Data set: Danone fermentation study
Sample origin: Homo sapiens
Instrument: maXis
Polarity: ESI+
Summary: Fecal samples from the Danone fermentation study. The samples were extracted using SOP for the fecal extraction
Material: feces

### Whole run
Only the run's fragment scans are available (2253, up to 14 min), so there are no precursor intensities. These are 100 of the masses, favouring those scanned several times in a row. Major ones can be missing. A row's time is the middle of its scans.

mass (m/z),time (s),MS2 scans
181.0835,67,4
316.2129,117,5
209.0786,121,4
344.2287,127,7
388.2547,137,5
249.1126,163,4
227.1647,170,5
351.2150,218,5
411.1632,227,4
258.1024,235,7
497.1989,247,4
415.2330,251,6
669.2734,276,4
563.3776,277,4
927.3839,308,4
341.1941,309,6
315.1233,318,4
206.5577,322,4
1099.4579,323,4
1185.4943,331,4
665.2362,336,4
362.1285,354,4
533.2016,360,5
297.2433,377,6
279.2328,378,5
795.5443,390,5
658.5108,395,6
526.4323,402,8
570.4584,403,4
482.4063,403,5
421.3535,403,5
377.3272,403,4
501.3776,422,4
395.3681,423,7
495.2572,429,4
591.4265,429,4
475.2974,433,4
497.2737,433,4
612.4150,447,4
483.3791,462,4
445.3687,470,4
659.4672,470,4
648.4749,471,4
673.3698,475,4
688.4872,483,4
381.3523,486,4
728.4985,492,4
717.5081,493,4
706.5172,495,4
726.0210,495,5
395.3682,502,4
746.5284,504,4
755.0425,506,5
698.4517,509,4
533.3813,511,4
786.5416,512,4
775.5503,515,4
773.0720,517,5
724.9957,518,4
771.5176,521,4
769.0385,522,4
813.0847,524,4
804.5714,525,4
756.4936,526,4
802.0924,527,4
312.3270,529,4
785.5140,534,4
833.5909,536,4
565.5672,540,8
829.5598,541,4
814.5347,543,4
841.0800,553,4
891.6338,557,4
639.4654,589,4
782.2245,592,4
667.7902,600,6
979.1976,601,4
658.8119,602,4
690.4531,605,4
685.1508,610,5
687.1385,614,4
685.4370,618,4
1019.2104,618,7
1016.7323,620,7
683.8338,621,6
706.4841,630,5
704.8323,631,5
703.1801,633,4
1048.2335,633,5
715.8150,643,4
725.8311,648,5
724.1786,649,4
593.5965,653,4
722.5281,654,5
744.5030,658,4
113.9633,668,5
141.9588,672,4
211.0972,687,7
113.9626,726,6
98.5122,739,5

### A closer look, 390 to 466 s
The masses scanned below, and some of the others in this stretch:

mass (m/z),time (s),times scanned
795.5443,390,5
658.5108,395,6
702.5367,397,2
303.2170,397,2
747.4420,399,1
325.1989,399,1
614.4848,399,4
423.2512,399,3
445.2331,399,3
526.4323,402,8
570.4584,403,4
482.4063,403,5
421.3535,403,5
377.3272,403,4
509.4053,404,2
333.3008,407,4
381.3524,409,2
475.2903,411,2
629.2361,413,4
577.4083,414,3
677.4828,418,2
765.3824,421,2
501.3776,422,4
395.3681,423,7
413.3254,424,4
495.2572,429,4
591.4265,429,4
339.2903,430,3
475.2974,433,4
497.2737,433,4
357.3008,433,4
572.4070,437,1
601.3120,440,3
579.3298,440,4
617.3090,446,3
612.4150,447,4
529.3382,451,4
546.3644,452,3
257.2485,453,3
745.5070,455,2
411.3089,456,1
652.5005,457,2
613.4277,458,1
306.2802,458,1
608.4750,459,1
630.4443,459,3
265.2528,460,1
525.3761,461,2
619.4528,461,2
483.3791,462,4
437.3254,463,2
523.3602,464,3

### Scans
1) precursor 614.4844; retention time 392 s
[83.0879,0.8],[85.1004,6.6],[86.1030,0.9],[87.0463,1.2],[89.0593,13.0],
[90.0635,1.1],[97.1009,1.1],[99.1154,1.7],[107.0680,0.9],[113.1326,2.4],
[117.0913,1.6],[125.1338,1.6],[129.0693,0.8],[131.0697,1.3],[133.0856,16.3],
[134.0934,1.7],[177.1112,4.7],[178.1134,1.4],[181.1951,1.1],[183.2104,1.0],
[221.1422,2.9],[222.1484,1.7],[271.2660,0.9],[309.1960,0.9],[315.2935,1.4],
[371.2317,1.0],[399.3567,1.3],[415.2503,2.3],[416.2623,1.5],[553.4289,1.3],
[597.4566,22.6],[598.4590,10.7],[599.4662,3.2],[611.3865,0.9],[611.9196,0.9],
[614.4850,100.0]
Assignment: [M+NH4]+ of C31H64O10; a weak lead is CCCCCCCCCCCCCOCCOCCOCCOCCOCCOCCOCCOCCOCCO or something close to it. (p = 0.51). Class: Organooxygen compounds.
Structure candidates for C31H64O10 [M+NH4]+, most likely first: CCCCCCCCCCCCCOCCOCCOCCOCCOCCOCCOCCOCCOCCO, p=0.37; CC(C)CCCCCCCCCCOCCOCCOCCOCCOCCOCCOCCOCCOCCO, p=0.06; CCCCCCCCCCC(C)COCCOCCOCCOCCOCCOCCOCCOCCOCCO, p=0.04; other, p=0.53
Fragment ions: 85.1004: C6H13+; 89.0593: C4H9O2+; 97.1009: C7H13+; 113.1326: C8H17+; 117.0913: C6H13O2+; 131.0697: C6H11O3+; 133.0856: C6H13O3+; 177.1112: C8H17O4+; 181.1951: C13H25+; 183.2104: C13H27+; 222.1484: C13H20NO2+; 553.4289: C29H61O9+ (loss of C2H7NO); 597.4566: C31H65O10+ (loss of NH3); 614.4850: C31H68NO10+ (precursor)

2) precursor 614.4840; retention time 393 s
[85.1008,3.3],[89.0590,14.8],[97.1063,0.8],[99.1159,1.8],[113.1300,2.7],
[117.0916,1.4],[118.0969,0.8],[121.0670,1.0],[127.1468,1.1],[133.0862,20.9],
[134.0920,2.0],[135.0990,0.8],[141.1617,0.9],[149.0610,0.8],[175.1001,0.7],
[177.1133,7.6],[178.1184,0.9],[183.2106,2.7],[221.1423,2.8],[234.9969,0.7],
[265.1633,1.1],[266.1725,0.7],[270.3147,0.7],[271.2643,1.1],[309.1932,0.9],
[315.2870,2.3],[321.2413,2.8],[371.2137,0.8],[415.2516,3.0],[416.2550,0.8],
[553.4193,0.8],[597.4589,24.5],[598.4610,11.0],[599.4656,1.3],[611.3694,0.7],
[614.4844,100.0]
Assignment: [M+NH4]+ of C31H64O10; a weak lead is CCCCCCCCCCCCCOCCOCCOCCOCCOCCOCCOCCOCCOCCO or something close to it. (p = 0.51). Class: Organooxygen compounds.
Structure candidates for C31H64O10 [M+NH4]+, most likely first: CCCCCCCCCCCCCOCCOCCOCCOCCOCCOCCOCCOCCOCCO, p=0.37; CC(C)CCCCCCCCCCOCCOCCOCCOCCOCCOCCOCCOCCOCCO, p=0.06; CCCCCCCCCCC(C)COCCOCCOCCOCCOCCOCCOCCOCCOCCO, p=0.04; other, p=0.53
Fragment ions: 85.1008: C6H13+; 89.0590: C4H9O2+; 99.1159: C7H15+; 117.0916: C6H13O2+; 133.0862: C6H13O3+; 183.2106: C13H27+; 265.1633: C12H25O6+; 271.2643: C17H35O2+; 321.2413: C20H33O3+; 415.2516: C18H39O10+; 597.4589: C31H65O10+ (loss of NH3); 614.4844: C31H68NO10+ (precursor)

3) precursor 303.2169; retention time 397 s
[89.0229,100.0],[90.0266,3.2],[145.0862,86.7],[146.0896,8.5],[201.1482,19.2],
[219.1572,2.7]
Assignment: Likely dibutyl 2-butoxybutanedioate, CCCCOC(=O)CC(OCCCC)C(=O)OCCCC (C16H30O5, [M+H]+). (p = 0.72).
Structure candidates for C16H30O5 [M+H]+, most likely first: dibutyl 2-butoxybutanedioate, CCCCOC(=O)CC(OCCCC)C(=O)OCCCC, p=0.72; bis(2-methylpropyl) 2-(2-methylpropoxy)butanedioate, CC(C)COC(=O)CC(OCC(C)C)C(=O)OCC(C)C, p=0.03; other, p=0.25
Fragment ions: 89.0229: C3H5O3+; 145.0862: C7H13O3+; 201.1482: C11H21O3+

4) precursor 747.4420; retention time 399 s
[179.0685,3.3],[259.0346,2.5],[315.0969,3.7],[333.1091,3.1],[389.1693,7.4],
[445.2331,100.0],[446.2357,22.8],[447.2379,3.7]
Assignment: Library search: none. Candidate ion formulas, none certain: C40H63N2O11+, score 0.09.

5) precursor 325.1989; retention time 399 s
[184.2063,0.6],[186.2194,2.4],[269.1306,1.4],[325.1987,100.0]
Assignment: Comes out with scan 3, and together they fit one molecule, C16H30O5, as [M+H]+ there and [M+Na]+ here. So this ion is probably C16H30NaO5+.

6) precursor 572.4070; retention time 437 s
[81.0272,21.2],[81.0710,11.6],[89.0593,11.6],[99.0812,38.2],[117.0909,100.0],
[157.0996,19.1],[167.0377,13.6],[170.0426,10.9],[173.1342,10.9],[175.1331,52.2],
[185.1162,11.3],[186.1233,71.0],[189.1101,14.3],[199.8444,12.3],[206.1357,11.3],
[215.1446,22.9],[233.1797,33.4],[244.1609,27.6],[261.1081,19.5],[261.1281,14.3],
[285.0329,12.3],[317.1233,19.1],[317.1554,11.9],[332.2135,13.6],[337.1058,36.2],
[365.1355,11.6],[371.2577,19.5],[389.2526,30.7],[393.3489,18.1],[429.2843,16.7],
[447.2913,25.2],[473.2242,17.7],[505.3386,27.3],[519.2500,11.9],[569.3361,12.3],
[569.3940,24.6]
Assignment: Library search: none. Formula: undetermined. Low-mass fragments fit 99.0812 C6H11O+, 89.0593 C4H9O2+.

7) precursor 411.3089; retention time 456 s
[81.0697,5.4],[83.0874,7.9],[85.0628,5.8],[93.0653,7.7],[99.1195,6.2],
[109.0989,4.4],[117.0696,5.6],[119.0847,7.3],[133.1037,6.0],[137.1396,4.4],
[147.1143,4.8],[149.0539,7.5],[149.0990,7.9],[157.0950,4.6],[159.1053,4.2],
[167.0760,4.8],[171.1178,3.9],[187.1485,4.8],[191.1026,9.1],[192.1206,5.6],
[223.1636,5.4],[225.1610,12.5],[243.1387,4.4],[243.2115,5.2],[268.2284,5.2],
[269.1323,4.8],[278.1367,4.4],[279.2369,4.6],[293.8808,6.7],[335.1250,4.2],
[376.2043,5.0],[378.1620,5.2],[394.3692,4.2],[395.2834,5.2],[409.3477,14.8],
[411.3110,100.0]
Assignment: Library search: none. Formula: undetermined. Low-mass fragments fit 119.0847 C9H11+, 117.0696 C9H9+, 81.0697 C6H9+.

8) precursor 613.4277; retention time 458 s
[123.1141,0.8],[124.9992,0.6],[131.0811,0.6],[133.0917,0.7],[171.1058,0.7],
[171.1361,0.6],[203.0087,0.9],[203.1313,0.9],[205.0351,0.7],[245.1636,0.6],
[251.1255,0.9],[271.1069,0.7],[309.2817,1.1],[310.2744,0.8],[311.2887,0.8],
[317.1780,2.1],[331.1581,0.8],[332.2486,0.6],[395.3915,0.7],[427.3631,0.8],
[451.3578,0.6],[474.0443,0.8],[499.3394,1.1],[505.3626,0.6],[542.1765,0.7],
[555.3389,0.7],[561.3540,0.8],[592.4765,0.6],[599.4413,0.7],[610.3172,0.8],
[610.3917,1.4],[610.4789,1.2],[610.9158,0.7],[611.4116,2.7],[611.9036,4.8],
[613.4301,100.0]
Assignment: Ion formula C32H62NaO9+; adduct and structure open. This ion alone may not settle the call.

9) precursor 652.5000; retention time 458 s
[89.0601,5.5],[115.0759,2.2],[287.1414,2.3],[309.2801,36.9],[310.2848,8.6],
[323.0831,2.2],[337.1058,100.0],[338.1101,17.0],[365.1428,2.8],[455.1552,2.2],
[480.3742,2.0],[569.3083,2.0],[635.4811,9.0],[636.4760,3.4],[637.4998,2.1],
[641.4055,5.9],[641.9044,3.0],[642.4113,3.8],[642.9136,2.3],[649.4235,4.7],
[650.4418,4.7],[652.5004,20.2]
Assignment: Ion formula probably C34H70NO10+.

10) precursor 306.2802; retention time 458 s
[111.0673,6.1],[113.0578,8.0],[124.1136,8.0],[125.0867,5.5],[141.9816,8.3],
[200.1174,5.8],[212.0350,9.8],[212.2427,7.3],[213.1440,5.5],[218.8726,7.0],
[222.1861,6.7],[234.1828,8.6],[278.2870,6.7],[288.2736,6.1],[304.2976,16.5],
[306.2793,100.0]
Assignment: Ion formula probably C20H36NO+. This scan alone may not settle the call.

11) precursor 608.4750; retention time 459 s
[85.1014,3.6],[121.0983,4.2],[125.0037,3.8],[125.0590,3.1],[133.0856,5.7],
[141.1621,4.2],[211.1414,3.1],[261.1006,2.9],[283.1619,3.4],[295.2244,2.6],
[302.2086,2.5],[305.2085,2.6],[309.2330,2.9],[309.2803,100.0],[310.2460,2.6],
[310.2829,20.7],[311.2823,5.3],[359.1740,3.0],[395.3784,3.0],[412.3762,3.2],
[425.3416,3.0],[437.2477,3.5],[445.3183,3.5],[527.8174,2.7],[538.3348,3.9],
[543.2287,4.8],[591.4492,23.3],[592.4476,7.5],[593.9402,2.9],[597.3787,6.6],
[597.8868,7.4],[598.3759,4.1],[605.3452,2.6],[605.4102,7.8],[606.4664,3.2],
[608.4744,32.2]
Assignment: Ion formula C32H66NO9+; adduct and structure open. This scan alone may not settle the call.

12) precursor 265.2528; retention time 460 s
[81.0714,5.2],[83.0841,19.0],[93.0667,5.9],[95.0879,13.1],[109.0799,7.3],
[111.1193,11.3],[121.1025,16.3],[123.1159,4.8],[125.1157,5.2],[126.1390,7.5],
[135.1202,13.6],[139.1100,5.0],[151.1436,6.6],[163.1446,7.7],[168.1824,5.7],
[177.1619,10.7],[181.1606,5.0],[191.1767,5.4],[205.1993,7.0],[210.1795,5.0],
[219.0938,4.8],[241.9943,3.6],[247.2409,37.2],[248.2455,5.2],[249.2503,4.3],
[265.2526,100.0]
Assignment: Ion formula C18H33O+; adduct and structure open.

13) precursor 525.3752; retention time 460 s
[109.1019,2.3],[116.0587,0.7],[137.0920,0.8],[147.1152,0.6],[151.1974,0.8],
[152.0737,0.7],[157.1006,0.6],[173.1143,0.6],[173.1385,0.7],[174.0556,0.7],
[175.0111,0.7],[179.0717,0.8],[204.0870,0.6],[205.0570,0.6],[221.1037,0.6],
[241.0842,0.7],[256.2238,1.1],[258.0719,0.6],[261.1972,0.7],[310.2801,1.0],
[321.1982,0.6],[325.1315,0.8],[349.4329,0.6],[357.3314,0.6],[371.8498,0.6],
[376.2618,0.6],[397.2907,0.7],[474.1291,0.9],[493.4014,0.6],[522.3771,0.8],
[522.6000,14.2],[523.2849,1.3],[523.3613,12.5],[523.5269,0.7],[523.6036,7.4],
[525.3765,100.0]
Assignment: Ion formula probably C28H54NaO7+. This scan alone may not settle the call.

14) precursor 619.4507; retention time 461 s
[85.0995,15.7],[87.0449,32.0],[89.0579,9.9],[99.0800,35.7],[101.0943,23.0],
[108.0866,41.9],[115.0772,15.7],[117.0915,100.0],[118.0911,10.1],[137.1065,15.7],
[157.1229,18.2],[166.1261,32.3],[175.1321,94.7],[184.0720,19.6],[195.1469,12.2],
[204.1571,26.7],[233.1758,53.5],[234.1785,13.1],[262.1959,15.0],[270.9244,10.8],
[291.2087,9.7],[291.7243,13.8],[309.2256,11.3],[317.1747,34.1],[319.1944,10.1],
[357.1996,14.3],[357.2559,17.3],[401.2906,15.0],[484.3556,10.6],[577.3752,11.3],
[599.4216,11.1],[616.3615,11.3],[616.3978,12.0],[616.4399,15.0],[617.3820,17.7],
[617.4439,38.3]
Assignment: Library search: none. Formula: undetermined. Low-mass fragments fit 157.1229 C9H17O2+, 137.1065 C8H13N2+, 117.0915 C6H13O2+.

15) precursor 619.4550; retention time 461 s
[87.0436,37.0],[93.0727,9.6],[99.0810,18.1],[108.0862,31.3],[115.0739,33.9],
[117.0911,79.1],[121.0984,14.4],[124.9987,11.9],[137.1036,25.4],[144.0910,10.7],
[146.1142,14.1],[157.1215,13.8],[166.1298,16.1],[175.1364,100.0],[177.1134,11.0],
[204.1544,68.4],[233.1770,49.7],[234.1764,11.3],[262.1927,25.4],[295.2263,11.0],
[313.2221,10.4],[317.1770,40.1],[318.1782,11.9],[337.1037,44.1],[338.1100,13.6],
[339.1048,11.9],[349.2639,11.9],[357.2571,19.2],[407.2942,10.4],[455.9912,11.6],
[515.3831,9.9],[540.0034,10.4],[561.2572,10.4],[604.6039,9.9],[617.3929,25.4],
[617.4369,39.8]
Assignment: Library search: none. Formula: undetermined. Low-mass fragments fit 117.0911 C6H13O2+, 99.0810 C6H11O+, 87.0436 C4H7O2+.

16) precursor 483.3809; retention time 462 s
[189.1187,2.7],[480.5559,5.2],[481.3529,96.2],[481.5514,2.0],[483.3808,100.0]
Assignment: Ion formula probably C30H52NaO3+. This scan alone may not settle the call.

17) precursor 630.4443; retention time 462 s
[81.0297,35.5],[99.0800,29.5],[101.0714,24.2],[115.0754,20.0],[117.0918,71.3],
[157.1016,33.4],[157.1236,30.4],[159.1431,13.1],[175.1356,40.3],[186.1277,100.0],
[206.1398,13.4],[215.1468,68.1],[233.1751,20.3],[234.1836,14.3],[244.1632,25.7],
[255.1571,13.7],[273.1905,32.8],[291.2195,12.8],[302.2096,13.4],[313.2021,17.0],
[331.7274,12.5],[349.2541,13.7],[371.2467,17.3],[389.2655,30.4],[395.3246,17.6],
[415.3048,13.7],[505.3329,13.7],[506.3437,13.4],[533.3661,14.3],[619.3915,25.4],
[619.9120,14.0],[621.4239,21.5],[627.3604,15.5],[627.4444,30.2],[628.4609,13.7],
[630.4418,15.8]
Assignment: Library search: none. Formula: undetermined. Low-mass fragments fit 157.1016 C12H13+, 115.0754 C6H11O2+, 101.0714 C4H9N2O+.

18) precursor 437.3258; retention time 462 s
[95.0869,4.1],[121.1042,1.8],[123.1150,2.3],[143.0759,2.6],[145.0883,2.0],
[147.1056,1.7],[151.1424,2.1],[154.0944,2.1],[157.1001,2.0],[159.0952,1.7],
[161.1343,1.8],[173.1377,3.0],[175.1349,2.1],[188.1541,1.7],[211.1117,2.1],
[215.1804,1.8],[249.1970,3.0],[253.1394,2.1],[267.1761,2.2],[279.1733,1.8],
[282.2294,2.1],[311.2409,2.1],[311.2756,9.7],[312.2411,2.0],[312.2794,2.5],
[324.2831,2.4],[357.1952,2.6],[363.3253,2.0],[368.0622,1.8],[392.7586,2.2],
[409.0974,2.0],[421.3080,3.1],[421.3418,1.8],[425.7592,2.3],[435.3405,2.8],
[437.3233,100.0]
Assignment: Ion formula probably C26H45O5+. This scan alone may not settle the call.

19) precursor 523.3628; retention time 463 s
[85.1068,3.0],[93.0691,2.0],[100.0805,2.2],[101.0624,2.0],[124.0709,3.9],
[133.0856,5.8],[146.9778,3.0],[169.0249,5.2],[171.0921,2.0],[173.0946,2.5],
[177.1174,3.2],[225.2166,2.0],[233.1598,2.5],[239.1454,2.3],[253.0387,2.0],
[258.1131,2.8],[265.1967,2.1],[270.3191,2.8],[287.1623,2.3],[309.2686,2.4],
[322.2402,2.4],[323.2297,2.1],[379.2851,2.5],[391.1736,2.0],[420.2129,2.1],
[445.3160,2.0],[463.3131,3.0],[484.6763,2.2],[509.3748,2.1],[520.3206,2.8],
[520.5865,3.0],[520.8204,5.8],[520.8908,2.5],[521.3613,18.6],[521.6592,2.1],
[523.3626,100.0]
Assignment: Ion formula probably C30H51O7+. This scan alone may not settle the call.

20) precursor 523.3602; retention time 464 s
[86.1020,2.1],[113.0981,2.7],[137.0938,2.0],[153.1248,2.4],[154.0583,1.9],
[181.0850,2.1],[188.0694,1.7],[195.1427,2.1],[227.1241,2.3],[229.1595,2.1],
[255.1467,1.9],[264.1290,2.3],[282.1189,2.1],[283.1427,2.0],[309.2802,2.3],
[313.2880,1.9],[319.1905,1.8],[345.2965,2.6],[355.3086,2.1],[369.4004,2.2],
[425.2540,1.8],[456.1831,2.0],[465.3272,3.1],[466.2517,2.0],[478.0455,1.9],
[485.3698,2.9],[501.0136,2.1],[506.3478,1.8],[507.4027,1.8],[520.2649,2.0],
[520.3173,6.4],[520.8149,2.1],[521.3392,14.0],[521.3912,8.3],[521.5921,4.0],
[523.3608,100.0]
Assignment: Ion formula probably C30H51O7+. This scan alone may not settle the call.

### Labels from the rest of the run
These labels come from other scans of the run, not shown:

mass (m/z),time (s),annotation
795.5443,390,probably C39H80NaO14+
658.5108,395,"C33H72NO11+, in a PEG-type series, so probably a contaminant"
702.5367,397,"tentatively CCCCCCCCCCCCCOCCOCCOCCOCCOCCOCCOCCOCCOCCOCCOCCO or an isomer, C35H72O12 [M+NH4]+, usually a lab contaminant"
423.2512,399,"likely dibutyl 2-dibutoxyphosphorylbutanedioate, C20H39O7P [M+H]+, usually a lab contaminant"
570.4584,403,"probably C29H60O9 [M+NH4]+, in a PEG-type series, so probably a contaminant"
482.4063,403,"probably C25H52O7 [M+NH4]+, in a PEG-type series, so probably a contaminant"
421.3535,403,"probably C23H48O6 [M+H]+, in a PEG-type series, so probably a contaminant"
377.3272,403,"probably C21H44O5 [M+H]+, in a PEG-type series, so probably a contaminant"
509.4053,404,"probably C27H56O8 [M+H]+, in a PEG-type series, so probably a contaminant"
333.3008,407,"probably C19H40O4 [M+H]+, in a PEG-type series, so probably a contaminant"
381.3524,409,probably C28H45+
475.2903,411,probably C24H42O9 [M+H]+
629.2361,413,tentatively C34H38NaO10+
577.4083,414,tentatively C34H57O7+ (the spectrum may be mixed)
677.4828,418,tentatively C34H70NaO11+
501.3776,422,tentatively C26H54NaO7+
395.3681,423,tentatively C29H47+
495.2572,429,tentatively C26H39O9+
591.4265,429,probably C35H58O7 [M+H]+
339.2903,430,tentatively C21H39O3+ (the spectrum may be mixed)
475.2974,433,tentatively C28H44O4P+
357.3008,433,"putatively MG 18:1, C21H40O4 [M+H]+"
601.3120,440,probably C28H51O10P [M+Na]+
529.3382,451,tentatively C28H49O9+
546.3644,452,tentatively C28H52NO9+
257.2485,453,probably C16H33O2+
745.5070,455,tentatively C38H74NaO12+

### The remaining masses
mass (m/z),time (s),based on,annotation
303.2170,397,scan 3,"likely dibutyl 2-butoxybutanedioate, C16H30O5 [M+H]+, usually a lab contaminant"
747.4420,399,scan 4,no label
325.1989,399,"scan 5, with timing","probably [M+Na]+ of the molecule that gives 303.2170 (likely dibutyl 2-butoxybutanedioate), usually a lab contaminant"
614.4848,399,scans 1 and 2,"tentatively CCCCCCCCCCCCCOCCOCCOCCOCCOCCOCCOCCOCCOCCO or an isomer, C31H64O10 [M+NH4]+, usually a lab contaminant"
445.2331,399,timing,"probably [M+Na]+ of the molecule that gives 423.2512 (likely dibutyl 2-dibutoxyphosphorylbutanedioate), usually a lab contaminant"
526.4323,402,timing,"probably [M+NH4]+ of the molecule that gives 509.4053 (C27H56O8), in a PEG-type series, so probably a contaminant"
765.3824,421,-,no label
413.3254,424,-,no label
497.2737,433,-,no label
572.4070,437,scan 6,no label
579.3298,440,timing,probably [M+H]+ of the molecule that gives 601.3120 (C28H51O10P)
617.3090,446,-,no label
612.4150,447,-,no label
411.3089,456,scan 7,no label
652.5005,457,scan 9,tentatively C34H70NO10+
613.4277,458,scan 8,probably C32H62NaO9+
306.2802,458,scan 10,tentatively C20H36NO+
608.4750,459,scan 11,probably C32H66NO9+
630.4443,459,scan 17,no label
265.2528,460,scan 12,probably C18H33O+
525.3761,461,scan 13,tentatively C28H54NaO7+
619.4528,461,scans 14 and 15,no label
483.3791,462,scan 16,tentatively C30H52NaO3+
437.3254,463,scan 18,tentatively C26H45O5+
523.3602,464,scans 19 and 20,tentatively C30H51O7+

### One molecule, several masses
- At 397 s, 2 masses probably come from one molecule, likely dibutyl 2-butoxybutanedioate (C16H30O5), usually a lab contaminant: 303.2170 [M+H]+ and 325.1989 [M+Na]+.
- At 399 s, 2 masses probably come from one molecule, likely dibutyl 2-dibutoxyphosphorylbutanedioate (C20H39O7P), usually a lab contaminant: 423.2512 [M+H]+ and 445.2331 [M+Na]+.
- At 404 s, 2 masses probably come from one molecule, C27H56O8, in a PEG-type series, so probably a contaminant: 509.4053 [M+H]+ and 526.4323 [M+NH4]+.
- At 440 s, 2 masses probably come from one molecule, C28H51O10P: 601.3120 [M+Na]+ and 579.3298 [M+H]+.